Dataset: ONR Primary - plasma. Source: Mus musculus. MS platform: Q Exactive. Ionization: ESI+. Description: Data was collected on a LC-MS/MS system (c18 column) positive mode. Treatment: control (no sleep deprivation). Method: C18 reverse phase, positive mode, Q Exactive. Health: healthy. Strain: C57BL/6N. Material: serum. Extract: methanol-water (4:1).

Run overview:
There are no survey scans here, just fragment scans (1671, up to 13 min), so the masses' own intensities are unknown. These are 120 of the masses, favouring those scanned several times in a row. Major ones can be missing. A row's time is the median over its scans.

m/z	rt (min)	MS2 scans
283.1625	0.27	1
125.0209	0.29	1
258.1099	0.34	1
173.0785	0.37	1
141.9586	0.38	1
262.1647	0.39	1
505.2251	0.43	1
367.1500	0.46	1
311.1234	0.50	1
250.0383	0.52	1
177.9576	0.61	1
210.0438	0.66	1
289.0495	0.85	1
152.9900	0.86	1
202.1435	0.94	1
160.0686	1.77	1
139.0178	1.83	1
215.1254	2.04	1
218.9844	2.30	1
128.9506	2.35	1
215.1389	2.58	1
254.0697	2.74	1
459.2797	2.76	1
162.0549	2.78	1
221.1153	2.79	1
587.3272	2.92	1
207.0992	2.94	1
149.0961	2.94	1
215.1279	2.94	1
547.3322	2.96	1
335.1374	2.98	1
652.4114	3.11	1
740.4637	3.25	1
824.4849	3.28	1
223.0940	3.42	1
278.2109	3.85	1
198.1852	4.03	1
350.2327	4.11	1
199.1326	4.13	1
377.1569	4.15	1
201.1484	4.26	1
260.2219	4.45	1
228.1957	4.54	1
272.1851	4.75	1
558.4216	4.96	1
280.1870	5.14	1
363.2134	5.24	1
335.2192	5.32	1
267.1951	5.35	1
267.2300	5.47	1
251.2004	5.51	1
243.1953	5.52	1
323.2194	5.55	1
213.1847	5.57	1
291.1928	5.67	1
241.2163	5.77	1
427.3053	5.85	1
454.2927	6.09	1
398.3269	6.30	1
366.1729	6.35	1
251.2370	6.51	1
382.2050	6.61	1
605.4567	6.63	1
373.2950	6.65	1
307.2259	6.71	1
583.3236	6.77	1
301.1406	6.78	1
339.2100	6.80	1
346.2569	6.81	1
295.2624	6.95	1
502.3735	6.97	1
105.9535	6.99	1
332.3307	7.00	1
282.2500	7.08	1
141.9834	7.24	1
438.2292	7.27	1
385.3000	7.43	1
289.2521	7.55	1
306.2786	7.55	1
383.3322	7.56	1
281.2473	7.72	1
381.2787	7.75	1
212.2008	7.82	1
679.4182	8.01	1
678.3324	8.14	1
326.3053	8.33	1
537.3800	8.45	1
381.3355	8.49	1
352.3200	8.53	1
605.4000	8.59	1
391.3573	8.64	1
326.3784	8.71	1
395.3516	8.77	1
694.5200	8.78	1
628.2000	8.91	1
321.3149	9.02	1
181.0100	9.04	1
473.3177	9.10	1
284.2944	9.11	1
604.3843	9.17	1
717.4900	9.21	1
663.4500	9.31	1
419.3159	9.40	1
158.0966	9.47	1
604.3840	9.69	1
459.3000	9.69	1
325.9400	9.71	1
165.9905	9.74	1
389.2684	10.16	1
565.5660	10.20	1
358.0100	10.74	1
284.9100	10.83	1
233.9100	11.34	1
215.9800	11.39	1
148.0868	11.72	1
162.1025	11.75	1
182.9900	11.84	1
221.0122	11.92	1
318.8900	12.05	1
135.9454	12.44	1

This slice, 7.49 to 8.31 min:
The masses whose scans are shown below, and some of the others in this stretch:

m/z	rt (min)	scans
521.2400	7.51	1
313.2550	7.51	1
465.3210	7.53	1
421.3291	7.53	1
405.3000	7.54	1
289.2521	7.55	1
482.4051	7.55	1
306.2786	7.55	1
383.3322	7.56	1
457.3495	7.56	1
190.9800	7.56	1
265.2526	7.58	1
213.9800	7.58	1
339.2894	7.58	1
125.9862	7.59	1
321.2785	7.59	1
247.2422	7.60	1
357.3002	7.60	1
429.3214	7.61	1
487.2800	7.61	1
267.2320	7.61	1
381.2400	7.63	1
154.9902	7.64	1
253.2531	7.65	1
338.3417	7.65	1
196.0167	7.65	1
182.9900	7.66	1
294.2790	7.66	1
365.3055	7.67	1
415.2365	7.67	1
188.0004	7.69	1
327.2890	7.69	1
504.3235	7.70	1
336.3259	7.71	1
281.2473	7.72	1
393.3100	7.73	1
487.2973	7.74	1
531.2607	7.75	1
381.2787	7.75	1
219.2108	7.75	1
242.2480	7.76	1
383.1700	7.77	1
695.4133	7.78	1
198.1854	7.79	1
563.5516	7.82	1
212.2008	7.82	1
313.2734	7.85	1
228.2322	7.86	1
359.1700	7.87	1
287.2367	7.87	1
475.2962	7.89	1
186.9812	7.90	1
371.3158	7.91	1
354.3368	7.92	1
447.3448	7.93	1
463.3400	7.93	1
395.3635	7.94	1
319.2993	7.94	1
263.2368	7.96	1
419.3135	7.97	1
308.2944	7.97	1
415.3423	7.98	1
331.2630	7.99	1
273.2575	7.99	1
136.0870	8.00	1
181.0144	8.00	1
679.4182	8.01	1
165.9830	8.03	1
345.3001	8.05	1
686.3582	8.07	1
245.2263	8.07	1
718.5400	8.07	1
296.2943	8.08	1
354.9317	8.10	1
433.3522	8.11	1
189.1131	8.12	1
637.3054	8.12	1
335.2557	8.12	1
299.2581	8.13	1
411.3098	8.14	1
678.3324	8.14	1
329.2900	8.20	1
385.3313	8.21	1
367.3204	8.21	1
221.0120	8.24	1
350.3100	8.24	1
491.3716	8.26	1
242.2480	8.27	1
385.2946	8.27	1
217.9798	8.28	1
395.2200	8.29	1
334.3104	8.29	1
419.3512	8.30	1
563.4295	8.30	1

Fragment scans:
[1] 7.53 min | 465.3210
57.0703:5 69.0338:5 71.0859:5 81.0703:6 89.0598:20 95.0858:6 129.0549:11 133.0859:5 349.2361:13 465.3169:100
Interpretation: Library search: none. Tentative formulas, best first: C27H45O6+ 0.89. Assuming C27H45O6+: fragment formulas: 349.2361 C21H33O4+, 129.0549 C6H9O3+, 95.0858 C7H11+, 81.0703 C6H9+, 71.0859 C5H11+, 69.0338 C4H5O+, 57.0703 C4H9+.

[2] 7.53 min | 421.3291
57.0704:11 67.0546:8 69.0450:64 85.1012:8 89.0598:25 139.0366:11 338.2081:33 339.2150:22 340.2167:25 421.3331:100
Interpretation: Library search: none. Formula: undetermined. By mass alone: 89.0598 C4H9O2+, 85.1012 C6H13+, 69.0450 C3H5N2+, 67.0546 C5H7+, 57.0704 C4H9+. Often a marker: 89.0598 (polyethylene glycol unit); isomers are possible.

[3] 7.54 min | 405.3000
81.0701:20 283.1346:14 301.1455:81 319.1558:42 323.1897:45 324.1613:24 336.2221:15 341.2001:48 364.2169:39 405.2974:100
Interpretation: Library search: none. Formula: undetermined. By mass alone: 81.0701 C6H9+.

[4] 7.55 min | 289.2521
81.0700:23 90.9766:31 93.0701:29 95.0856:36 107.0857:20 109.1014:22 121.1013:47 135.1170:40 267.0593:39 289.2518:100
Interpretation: Likely formula C20H34O2 ([M+H-H2O]+, ion C20H33O+). Estimated probability 0.80.
Annotated peaks:
- 81.0700 C6H9+
- 93.0701 C7H9+
- 95.0856 C7H11+
- 107.0857 C8H11+
- 109.1014 C8H13+
- 121.1013 C9H13+
- 135.1170 C10H15+
- 289.2518 precursor

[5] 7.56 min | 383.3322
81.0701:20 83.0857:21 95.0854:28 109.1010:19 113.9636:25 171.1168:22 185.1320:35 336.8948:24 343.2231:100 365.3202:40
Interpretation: Ion formula probably C27H43O+. Estimated probability 0.69.
Possible structures (probability):
- CC(C)CCCC(C)C1CC=C2C3=C(CCC21C)C1(C)CCC(O)CC1=CC3 as [M+H]+, p=20%
- 25-Dehydrovitamin D3, C=C(C)CCCC(C)C1CCC2C(=CC=C3CC(O)CCC3=C)CCCC21C as [M+H]+, p=6%
- alfacalcidol, C=C1C(=CC=C2CCCC3(C)C2CCC3C(C)CCCC(C)C)CC(O)CC1O as [M+H-H2O]+, p=5%
- none of these, p=69%
Annotated peaks:
- 81.0701 C6H9+
- 83.0857 C6H11+
- 95.0854 C7H11+
- 109.1010 C8H13+
- 171.1168 C13H15+
- 185.1320 C14H17+
- 365.3202 C27H41+ (loss of H2O)

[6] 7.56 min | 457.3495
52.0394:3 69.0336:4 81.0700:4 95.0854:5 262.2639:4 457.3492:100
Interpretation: Likely formula C24H50O6 ([M+Na]+, ion C24H50NaO6+). This ion alone may not settle the call. Estimated probability 0.89.
Annotated peaks:
- 69.0336 C4H5O+
- 81.0700 C6H9+
- 95.0854 C7H11+
- 457.3492 precursor

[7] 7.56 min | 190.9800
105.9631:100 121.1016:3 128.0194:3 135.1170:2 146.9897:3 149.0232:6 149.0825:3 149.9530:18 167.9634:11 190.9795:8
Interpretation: Reads as inorganic or metal-containing ion. A better scan would help confirm this. Estimated probability 0.73.

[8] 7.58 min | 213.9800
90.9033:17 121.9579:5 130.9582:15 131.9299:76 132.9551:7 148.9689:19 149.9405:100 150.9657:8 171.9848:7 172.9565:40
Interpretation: Reads as inorganic or metal-containing ion. Estimated probability 0.80.

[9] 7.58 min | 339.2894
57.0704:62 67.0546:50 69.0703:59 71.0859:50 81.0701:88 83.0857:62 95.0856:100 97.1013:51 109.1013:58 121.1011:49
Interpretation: Likely formula C21H40O4 ([M+H-H2O]+, ion C21H39O3+). Estimated probability 0.95. Likely class: Glycerolipids.
Annotated peaks:
- 57.0704 C4H9+
- 67.0546 C5H7+
- 69.0703 C5H9+
- 71.0859 C5H11+
- 81.0701 C6H9+
- 83.0857 C6H11+
- 95.0856 C7H11+
- 97.1013 C7H13+
- 109.1013 C8H13+
- 121.1011 C9H13+

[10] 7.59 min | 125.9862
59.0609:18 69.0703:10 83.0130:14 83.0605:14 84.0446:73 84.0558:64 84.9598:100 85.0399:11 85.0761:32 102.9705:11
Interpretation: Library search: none. Formula: undetermined.

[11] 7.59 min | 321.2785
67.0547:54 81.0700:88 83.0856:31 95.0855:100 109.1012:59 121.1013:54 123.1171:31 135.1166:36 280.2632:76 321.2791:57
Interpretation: Comes out with scan 9, and together they fit one molecule, C21H40O4, as [M+H-H2O]+ there and [M+H-2H2O]+ here. From this scan alone: Tentatively the lipid FA 20:2;O methyl ester (C21H38O3, [M+H-H2O]+). Estimated probability 0.81.
Annotated peaks:
- 67.0547 C5H7+
- 81.0700 C6H9+
- 83.0856 C6H11+
- 95.0855 C7H11+
- 109.1012 C8H13+
- 121.1013 C9H13+
- 123.1171 C9H15+
- 135.1166 C10H15+
- 321.2791 precursor

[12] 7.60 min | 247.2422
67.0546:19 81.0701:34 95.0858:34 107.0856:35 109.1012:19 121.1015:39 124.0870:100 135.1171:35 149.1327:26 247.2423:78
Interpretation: Ion formula C18H31+; adduct and structure open. Estimated probability 1.00.
Possible structures (probability):
- octadeca-7,9,12-trien-6-ol, CCCCCC=CCC=CC=CC(O)CCCCC as [M+H-H2O]+, p=16%
- octadeca-9,12,15-trien-8-ol, CCC=CCC=CCC=CC(O)CCCCCCC as [M+H-H2O]+, p=8%
- octadeca-3,6,9,12-tetraene, CCC=CCC=CCC=CCC=CCCCCC as [M+H]+, p=6%
- none of these, p=70%
Annotated peaks:
- 67.0546 C5H7+
- 81.0701 C6H9+
- 95.0858 C7H11+
- 107.0856 C8H11+
- 109.1012 C8H13+
- 121.1015 C9H13+
- 135.1171 C10H15+
- 149.1327 C11H17+ (loss of C7H14)
- 247.2423 precursor

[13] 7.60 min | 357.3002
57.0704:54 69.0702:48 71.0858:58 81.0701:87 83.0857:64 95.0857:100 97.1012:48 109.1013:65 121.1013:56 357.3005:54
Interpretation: Appears at about the same time as scan 9, and the two masses fit one molecule, C21H40O4, as [M+H-H2O]+ there and [M+H]+ here. Lipid MG 18:1 (C21H40O4, [M+H]+); chains and positions are not fixed. Estimated probability 0.96.
Annotated peaks:
- 57.0704 C4H9+
- 69.0702 C5H9+
- 71.0858 C5H11+
- 81.0701 C6H9+
- 83.0857 C6H11+
- 95.0857 C7H11+
- 97.1012 C7H13+
- 109.1013 C8H13+
- 121.1013 C9H13+
- 357.3005 precursor

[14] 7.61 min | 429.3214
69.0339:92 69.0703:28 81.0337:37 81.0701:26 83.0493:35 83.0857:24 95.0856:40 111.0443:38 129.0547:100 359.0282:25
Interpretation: Tentatively Sorbitan monooleate, CCCCCCCCC=CCCCCCCCC(=O)OCC(O)C1OCC(O)C1O or a related isomer (C24H44O6, [M+H]+). Estimated probability 0.52.
Possible structures for C24H44O6 [M+H]+ (probability):
- Sorbitan monooleate, CCCCCCCCC=CCCCCCCCC(=O)OCC(O)C1OCC(O)C1O, p=49%
- CCCCCCCCC=CCCCCCCCC(=O)OC(CO)C1OCC(O)C1O, p=5%
- none of these, p=46%
Annotated peaks:
- 69.0339 C4H5O+
- 69.0703 C5H9+
- 81.0337 C5H5O+
- 81.0701 C6H9+
- 83.0493 C5H7O+
- 83.0857 C6H11+
- 95.0856 C7H11+
- 111.0443 C6H7O2+
- 129.0547 C6H9O3+

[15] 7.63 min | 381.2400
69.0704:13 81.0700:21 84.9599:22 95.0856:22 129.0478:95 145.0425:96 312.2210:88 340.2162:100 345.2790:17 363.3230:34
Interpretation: Ion formula probably C23H34NaO3+. This ion alone may not settle the call.

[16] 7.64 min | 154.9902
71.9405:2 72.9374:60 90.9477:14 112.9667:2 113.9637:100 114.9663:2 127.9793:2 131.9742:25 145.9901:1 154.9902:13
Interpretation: Reads as inorganic or metal-containing ion. Estimated probability 0.80.

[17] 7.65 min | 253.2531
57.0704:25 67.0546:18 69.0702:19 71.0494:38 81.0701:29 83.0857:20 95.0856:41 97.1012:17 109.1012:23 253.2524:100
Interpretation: Ion formula C17H33O+; adduct and structure open. Estimated probability 1.00.
Annotated peaks:
- 57.0704 C4H9+
- 67.0546 C5H7+
- 69.0702 C5H9+
- 71.0494 C4H7O+
- 81.0701 C6H9+
- 83.0857 C6H11+
- 95.0856 C7H11+
- 97.1012 C7H13+
- 109.1012 C8H13+
- 253.2524 precursor

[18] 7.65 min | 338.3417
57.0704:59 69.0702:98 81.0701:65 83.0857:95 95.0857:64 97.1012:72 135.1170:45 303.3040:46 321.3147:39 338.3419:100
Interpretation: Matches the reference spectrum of FA 22:1 amide: C22H43NO, ion [M+H]+.
Annotated peaks:
- 57.0704 C4H9+
- 69.0702 C5H9+
- 81.0701 C6H9+
- 83.0857 C6H11+
- 95.0857 C7H11+
- 97.1012 C7H13+
- 135.1170 C10H15+
- 303.3040 C22H39+ (loss of H2O + NH3)
- 321.3147 C22H41O+ (loss of NH3)
- 338.3419 precursor

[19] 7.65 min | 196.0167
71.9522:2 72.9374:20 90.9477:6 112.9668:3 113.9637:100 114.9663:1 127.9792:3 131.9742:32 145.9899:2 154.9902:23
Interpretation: Reads as inorganic or metal-containing ion. Estimated probability 0.80.

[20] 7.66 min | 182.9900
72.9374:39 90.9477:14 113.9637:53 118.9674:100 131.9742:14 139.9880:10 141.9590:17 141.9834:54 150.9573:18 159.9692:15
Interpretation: Reads as inorganic or metal-containing ion. Estimated probability 0.80.

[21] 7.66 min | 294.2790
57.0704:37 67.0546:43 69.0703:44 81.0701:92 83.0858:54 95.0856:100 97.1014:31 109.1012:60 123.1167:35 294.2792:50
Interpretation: Ion formula probably C19H36NO+. This ion alone may not settle the call. Estimated probability 0.81.
Annotated peaks:
- 57.0704 C4H9+
- 67.0546 C5H7+
- 69.0703 C5H9+
- 81.0701 C6H9+
- 83.0858 C6H11+
- 95.0856 C7H11+
- 97.1014 C7H13+
- 109.1012 C8H13+
- 123.1167 C9H15+
- 294.2792 precursor

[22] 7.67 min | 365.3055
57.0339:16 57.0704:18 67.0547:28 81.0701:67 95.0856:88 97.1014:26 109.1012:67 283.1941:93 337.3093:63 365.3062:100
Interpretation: Ion formula C23H41O3+; adduct and structure open. Estimated probability 0.98.
Annotated peaks:
- 57.0339 C3H5O+
- 57.0704 C4H9+
- 67.0547 C5H7+
- 81.0701 C6H9+
- 95.0856 C7H11+
- 97.1014 C7H13+
- 109.1012 C8H13+
- 337.3093 C22H41O2+ (loss of CO)
- 365.3062 precursor

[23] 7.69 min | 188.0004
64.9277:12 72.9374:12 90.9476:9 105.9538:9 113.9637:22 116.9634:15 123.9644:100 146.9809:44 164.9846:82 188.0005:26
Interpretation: Reads as inorganic or metal-containing ion. Estimated probability 0.80.

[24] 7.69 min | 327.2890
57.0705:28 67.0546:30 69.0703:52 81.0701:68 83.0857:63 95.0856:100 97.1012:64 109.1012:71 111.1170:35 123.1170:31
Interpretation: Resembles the [M+H-H2O]+ spectrum of MG 18:1 (m/z 339.2894); the precursor differs by -C. Ion formula C20H39O3+. The link is tentative.
Annotated peaks:
- 57.0705 C4H9+
- 67.0546 C5H7+
- 69.0703 C5H9+
- 81.0701 C6H9+
- 83.0857 C6H11+
- 95.0856 C7H11+
- 97.1012 C7H13+
- 109.1012 C8H13+
- 111.1170 C8H15+
- 123.1170 C9H15+

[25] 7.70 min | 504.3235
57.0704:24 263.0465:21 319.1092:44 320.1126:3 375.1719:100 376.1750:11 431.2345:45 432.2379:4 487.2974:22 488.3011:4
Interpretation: Tentatively CC(C)(C)c1cc2c(c(C(C)(C)C)c1)OP(=O)(O)Oc1c(cc(C(C)(C)C)cc1C(C)(C)C)C2 (C29H43O4P, [M+NH4]+). Estimated probability 0.62.
Possible structures for C29H43O4P [M+NH4]+ (probability):
- CC(C)(C)c1cc2c(c(C(C)(C)C)c1)OP(=O)(O)Oc1c(cc(C(C)(C)C)cc1C(C)(C)C)C2, p=62%
- none of these, p=38%
Annotated peaks:
- 57.0704 C4H9+
- 263.0465 C13H12O4P+
- 319.1092 C17H20O4P+
- 375.1719 C21H28O4P+
- 431.2345 C25H36O4P+ (loss of C4H11N)
- 487.2974 C29H44O4P+ (loss of NH3)

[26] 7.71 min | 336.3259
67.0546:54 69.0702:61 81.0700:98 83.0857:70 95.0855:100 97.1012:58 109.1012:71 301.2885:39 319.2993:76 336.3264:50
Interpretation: Ion formula C22H42NO+; adduct and structure open. Estimated probability 0.99.
Annotated peaks:
- 67.0546 C5H7+
- 69.0702 C5H9+
- 81.0700 C6H9+
- 83.0857 C6H11+
- 95.0855 C7H11+
- 97.1012 C7H13+
- 109.1012 C8H13+
- 301.2885 C22H37+ (loss of H2O + NH3)
- 319.2993 C22H39O+ (loss of NH3)
- 336.3264 precursor

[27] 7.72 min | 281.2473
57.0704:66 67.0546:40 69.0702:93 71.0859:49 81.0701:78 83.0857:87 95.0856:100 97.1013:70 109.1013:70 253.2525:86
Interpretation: Ion formula C18H33O2+; adduct and structure open. Estimated probability 1.00.
Annotated peaks:
- 57.0704 C4H9+
- 67.0546 C5H7+
- 69.0702 C5H9+
- 71.0859 C5H11+
- 81.0701 C6H9+
- 83.0857 C6H11+
- 95.0856 C7H11+
- 97.1013 C7H13+
- 109.1013 C8H13+
- 253.2525 C17H33O+ (loss of CO)

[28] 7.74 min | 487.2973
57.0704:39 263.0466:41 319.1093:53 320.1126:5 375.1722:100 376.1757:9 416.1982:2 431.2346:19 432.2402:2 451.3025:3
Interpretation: Comes out with scan 25, and together they fit one molecule, C29H43O4P, as [M+NH4]+ there and [M+H]+ here. Tentatively CC(C)(C)c1cc2c(c(C(C)(C)C)c1)OP(=O)(O)Oc1c(cc(C(C)(C)C)cc1C(C)(C)C)C2 (C29H43O4P, [M+H]+). Estimated probability 0.53.
Possible structures for C29H43O4P [M+H]+ (probability):
- CC(C)(C)c1cc2c(c(C(C)(C)C)c1)OP(=O)(O)Oc1c(cc(C(C)(C)C)cc1C(C)(C)C)C2, p=53%
- CC(C)(C)c1ccc2c(C(C)(C)C)c1Cc1c(C(C)(C)C)ccc(c1C(C)(C)C)OP(=O)(O)O2, p=4%
- COP1(=O)Oc2c(cc(C(C)(C)C)cc2C(C)(C)C)-c2cc(C(C)(C)C)cc(C(C)(C)C)c2O1, p=4%
- CC(C)(C)c1cc2c(c(C(C)(C)C)c1)Cc1c(cc(C(C)(C)C)cc1C(C)(C)C)OP(=O)(O)O2, p=4%
- none of these, p=35%
Annotated peaks:
- 57.0704 C4H9+
- 263.0466 C13H12O4P+
- 319.1093 C17H20O4P+
- 375.1722 C21H28O4P+
- 431.2346 C25H36O4P+ (loss of C4H8)

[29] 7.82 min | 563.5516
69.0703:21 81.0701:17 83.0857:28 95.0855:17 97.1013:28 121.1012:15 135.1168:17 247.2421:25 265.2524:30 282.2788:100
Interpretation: Ion formula C36H71N2O2+; adduct and structure open. Estimated probability 1.00.
Annotated peaks:
- 69.0703 C5H9+
- 81.0701 C6H9+
- 83.0857 C6H11+
- 95.0855 C7H11+
- 97.1013 C7H13+
- 121.1012 C9H13+
- 135.1168 C10H15+
- 247.2421 C18H31+
- 265.2524 C18H33O+
- 282.2788 C18H36NO+

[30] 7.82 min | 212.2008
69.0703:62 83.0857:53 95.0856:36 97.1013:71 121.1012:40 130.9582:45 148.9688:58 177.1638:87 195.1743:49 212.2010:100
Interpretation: Ion formula C13H26NO+; adduct and structure open. Estimated probability 1.00.
Annotated peaks:
- 69.0703 C5H9+
- 83.0857 C6H11+
- 95.0856 C7H11+
- 97.1013 C7H13+
- 177.1638 C13H21+ (loss of H2O + NH3)
- 195.1743 C13H23O+ (loss of NH3)
- 212.2010 precursor

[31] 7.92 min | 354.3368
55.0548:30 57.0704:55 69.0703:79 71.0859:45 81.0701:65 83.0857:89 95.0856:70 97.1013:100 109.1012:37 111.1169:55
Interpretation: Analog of FA 22:1 amide; mass difference +15.9949, +O. That gives C22H43NO2 ([M+H]+). Suggests an extra oxygen (hydroxylated or oxidized form). The link is tentative.
Annotated peaks:
- 55.0548 C4H7+
- 57.0704 C4H9+
- 69.0703 C5H9+
- 71.0859 C5H11+
- 81.0701 C6H9+
- 83.0857 C6H11+
- 95.0856 C7H11+
- 97.1013 C7H13+
- 109.1012 C8H13+
- 111.1169 C8H15+

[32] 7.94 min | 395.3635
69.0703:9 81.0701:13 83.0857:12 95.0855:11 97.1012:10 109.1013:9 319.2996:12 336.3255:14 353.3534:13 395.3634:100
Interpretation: Ion formula probably C24H47N2O2+. Estimated probability 0.78.
Annotated peaks:
- 69.0703 C5H9+
- 81.0701 C6H9+
- 83.0857 C6H11+
- 95.0855 C7H11+
- 97.1012 C7H13+
- 109.1013 C8H13+
- 319.2996 C22H39O+ (loss of C2H8N2O)
- 336.3255 C22H42NO+ (loss of C2H5NO)
- 353.3534 C22H45N2O+ (loss of C2H2O)
- 395.3634 precursor

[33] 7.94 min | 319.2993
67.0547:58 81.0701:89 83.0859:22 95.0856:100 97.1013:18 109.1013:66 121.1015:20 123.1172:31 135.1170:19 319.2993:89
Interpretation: Ion formula C22H39O+; adduct and structure open. Estimated probability 1.00. Likely class: Fatty Acyls.
Annotated peaks:
- 67.0547 C5H7+
- 81.0701 C6H9+
- 83.0859 C6H11+
- 95.0856 C7H11+
- 97.1013 C7H13+
- 109.1013 C8H13+
- 121.1015 C9H13+
- 123.1172 C9H15+
- 135.1170 C10H15+
- 319.2993 precursor

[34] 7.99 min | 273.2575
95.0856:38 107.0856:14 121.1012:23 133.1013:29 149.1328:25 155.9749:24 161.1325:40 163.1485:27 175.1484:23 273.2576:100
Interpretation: Precursor ion composition C20H33+; no structure assigned.
Annotated peaks:
- 95.0856 C7H11+
- 107.0856 C8H11+
- 121.1012 C9H13+
- 133.1013 C10H13+
- 149.1328 C11H17+
- 161.1325 C12H17+
- 163.1485 C12H19+
- 175.1484 C13H19+ (loss of C7H14)
- 273.2576 precursor

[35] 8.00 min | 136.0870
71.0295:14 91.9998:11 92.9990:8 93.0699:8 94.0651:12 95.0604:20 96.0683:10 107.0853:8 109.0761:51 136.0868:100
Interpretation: Ion formula C7H10N3+; adduct and structure open. Estimated probability 1.00.
Annotated peaks:
- 94.0651 C6H8N+ (loss of CH2N2)
- 95.0604 C5H7N2+ (loss of C2H3N)
- 109.0761 C6H9N2+ (loss of HCN)
- 136.0868 precursor

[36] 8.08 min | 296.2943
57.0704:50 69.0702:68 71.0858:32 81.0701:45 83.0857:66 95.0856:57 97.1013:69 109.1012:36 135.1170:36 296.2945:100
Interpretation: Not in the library, but it fragments like FA 22:1 amide offset by -42.0470 = -C3H6. Ion C19H38NO+, neutral C19H37NO. Likely change: C3H6 fewer (shorter chain).
Annotated peaks:
- 57.0704 C4H9+
- 69.0702 C5H9+
- 71.0858 C5H11+
- 81.0701 C6H9+
- 83.0857 C6H11+
- 95.0856 C7H11+
- 97.1013 C7H13+
- 109.1012 C8H13+
- 135.1170 C10H15+
- 296.2945 precursor

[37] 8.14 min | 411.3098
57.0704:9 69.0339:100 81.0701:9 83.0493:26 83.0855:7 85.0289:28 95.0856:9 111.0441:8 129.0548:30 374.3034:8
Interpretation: Ion formula probably C24H43O5+. Estimated probability 0.90.
Possible structures (probability):
- Sorbitan monooleate, CCCCCCCCC=CCCCCCCCC(=O)OCC(O)C1OCC(O)C1O as [M+H-H2O]+, p=23%
- CCCCCCCCC=CCCCCCCCC(=O)OC1COC2C(O)COC12 as [M+H]+, p=14%
- none of these, p=63%
Annotated peaks:
- 57.0704 C4H9+
- 69.0339 C4H5O+
- 81.0701 C6H9+
- 83.0493 C5H7O+
- 83.0855 C6H11+
- 85.0289 C4H5O2+
- 95.0856 C7H11+
- 111.0441 C6H7O2+
- 129.0548 C6H9O3+

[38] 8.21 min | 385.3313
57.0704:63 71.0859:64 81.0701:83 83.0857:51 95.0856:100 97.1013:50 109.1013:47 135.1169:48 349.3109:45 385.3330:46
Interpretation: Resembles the [M+H]+ spectrum of FA 22:1 (m/z 339.3258); the precursor differs by +CH2O2. Ion C23H45O4+, neutral C23H44O4. The scaffold is a hypothesis.
Annotated peaks:
- 57.0704 C4H9+
- 71.0859 C5H11+
- 81.0701 C6H9+
- 83.0857 C6H11+
- 95.0856 C7H11+
- 97.1013 C7H13+
- 109.1013 C8H13+
- 135.1169 C10H15+
- 349.3109 C23H41O2+ (loss of 2 H2O)
- 385.3330 precursor

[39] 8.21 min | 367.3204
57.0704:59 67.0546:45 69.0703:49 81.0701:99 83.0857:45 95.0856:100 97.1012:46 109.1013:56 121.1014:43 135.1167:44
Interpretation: Appears at about the same time as scan 38, and together they fit one molecule, C23H44O4, as [M+H]+ there and [M+H-H2O]+ here. Lipid MG 20:1 (C23H44O4, [M+H-H2O]+); chains and positions are not fixed. Estimated probability 0.91.
Annotated peaks:
- 57.0704 C4H9+
- 67.0546 C5H7+
- 69.0703 C5H9+
- 81.0701 C6H9+
- 83.0857 C6H11+
- 95.0856 C7H11+
- 97.1012 C7H13+
- 109.1013 C8H13+
- 121.1014 C9H13+
- 135.1167 C10H15+

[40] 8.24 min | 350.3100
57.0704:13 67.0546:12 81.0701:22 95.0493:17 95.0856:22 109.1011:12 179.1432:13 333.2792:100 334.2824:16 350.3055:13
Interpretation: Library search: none. Formula: undetermined. By mass alone: 109.1011 C8H13+, 95.0856 C7H11+, 95.0493 C6H7O+, 81.0701 C6H9+, 67.0546 C5H7+, 57.0704 C4H9+.

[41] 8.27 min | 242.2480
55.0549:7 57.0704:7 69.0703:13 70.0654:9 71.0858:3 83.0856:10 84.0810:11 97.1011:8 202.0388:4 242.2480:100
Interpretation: Ion formula C15H32NO+; adduct and structure open. Estimated probability 1.00.
Annotated peaks:
- 55.0549 C4H7+
- 57.0704 C4H9+
- 69.0703 C5H9+
- 70.0654 C4H8N+
- 71.0858 C5H11+
- 83.0856 C6H11+
- 84.0810 C5H10N+
- 97.1011 C7H13+
- 242.2480 precursor

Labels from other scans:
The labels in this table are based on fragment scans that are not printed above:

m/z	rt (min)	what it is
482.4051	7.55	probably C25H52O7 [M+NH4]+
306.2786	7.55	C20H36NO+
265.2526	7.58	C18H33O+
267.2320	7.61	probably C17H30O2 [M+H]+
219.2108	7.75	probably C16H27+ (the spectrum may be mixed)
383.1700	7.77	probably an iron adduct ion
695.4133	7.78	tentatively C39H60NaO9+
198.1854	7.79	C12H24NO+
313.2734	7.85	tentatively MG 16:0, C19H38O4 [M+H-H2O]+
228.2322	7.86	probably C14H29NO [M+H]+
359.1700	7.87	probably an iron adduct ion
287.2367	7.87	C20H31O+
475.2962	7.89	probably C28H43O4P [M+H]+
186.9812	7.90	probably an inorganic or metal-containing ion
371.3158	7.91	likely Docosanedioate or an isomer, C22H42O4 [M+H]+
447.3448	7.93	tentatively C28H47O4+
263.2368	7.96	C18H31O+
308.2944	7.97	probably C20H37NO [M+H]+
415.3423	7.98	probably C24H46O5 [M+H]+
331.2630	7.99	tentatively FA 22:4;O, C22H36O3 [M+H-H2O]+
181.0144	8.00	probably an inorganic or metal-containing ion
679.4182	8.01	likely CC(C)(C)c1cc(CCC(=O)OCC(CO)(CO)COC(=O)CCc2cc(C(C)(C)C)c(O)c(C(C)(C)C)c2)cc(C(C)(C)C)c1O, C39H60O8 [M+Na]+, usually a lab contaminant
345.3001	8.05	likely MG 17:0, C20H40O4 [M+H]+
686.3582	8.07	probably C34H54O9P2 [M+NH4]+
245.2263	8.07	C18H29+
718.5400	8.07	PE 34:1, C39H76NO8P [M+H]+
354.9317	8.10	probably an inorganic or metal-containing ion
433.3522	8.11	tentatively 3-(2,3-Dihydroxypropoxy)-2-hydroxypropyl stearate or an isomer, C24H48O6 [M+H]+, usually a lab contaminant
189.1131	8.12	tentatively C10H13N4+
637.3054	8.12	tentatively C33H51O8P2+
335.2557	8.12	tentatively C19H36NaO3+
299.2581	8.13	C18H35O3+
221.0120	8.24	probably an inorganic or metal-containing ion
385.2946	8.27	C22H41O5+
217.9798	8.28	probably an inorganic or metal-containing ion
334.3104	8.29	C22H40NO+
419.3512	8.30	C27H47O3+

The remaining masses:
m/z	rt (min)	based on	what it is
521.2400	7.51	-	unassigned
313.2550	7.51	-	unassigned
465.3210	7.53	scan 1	unassigned
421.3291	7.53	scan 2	unassigned
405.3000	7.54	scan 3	unassigned
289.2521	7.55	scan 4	probably C20H34O2 [M+H-H2O]+
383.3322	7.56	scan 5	tentatively C27H43O+
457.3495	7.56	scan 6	probably C24H50O6 [M+Na]+
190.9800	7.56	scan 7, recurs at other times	probably an inorganic or metal-containing ion (perhaps background, or a peak's tail)
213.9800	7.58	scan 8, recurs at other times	probably an inorganic or metal-containing ion (perhaps background, or a peak's tail)
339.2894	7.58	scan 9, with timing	probably [M+H-H2O]+ of the molecule that gives 357.3002 (MG 18:1)
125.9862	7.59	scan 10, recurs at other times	unassigned (perhaps background, or a peak's tail)
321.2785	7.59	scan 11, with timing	tentatively FA 20:2;O methyl ester, C21H38O3 [M+H-H2O]+, though it may just be [M+H-2H2O]+ of the molecule that gives 357.3002 (MG 18:1)
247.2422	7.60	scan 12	C18H31+
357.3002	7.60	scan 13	MG 18:1, C21H40O4 [M+H]+
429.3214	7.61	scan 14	tentatively Sorbitan monooleate or an isomer, C24H44O6 [M+H]+, usually a lab contaminant
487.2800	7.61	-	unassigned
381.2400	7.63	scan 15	tentatively C23H34NaO3+
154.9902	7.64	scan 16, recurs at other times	probably an inorganic or metal-containing ion (perhaps background, or a peak's tail)
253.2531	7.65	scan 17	C17H33O+
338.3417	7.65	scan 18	putatively FA 22:1 amide, C22H43NO [M+H]+, usually a lab contaminant
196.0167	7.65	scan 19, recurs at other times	probably an inorganic or metal-containing ion (perhaps background, or a peak's tail)
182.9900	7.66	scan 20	probably an inorganic or metal-containing ion
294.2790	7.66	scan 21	tentatively C19H36NO+
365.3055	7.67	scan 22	C23H41O3+
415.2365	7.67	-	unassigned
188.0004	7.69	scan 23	probably an inorganic or metal-containing ion
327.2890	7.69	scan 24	C20H39O3+
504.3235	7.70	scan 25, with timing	probably [M+NH4]+ of the molecule that gives 487.2973 (C29H43O4P), usually a lab contaminant
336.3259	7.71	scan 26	C22H42NO+
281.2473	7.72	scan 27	C18H33O2+
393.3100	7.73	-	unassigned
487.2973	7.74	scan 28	tentatively CC(C)(C)c1cc2c(c(C(C)(C)C)c1)OP(=O)(O)Oc1c(cc(C(C)(C)C)cc1C(C)(C)C)C2, C29H43O4P [M+H]+, usually a lab contaminant
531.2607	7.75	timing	probably [M+2Na-H]+ of the molecule that gives 487.2973 (C29H43O4P), usually a lab contaminant
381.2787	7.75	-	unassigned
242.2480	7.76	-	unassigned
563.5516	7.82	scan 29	C36H71N2O2+
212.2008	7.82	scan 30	C13H26NO+
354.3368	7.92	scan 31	probably C22H43NO2 [M+H]+
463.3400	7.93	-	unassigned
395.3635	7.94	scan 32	tentatively C24H47N2O2+
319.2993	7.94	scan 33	C22H39O+
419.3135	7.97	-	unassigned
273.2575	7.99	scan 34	C20H33+
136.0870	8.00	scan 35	C7H10N3+
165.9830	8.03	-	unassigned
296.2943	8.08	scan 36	C19H38NO+
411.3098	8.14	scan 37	tentatively C24H43O5+
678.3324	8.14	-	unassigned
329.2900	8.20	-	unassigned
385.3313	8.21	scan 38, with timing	probably [M+H]+ of the molecule that gives 367.3204 (MG 20:1)
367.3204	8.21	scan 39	MG 20:1, C23H44O4 [M+H-H2O]+
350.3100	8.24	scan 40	unassigned
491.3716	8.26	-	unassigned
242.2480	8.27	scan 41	C15H32NO+
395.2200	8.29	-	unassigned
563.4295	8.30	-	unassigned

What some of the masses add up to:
- At 7.60 min, 2 masses probably come from one molecule, MG 18:1 (C21H40O4): 357.3002 [M+H]+ and 339.2894 [M+H-H2O]+.
- At 7.74 min, 3 masses probably come from one molecule, tentatively CC(C)(C)c1cc2c(c(C(C)(C)C)c1)OP(=O)(O)Oc1c(cc(C(C)(C)C)cc1C(C)(C)C)C2 (C29H43O4P), usually a lab contaminant: 487.2973 [M+H]+, 504.3235 [M+NH4]+ and 531.2607 [M+2Na-H]+.
- At 8.21 min, 2 masses probably come from one molecule, MG 20:1 (C23H44O4): 367.3204 [M+H-H2O]+ and 385.3313 [M+H]+.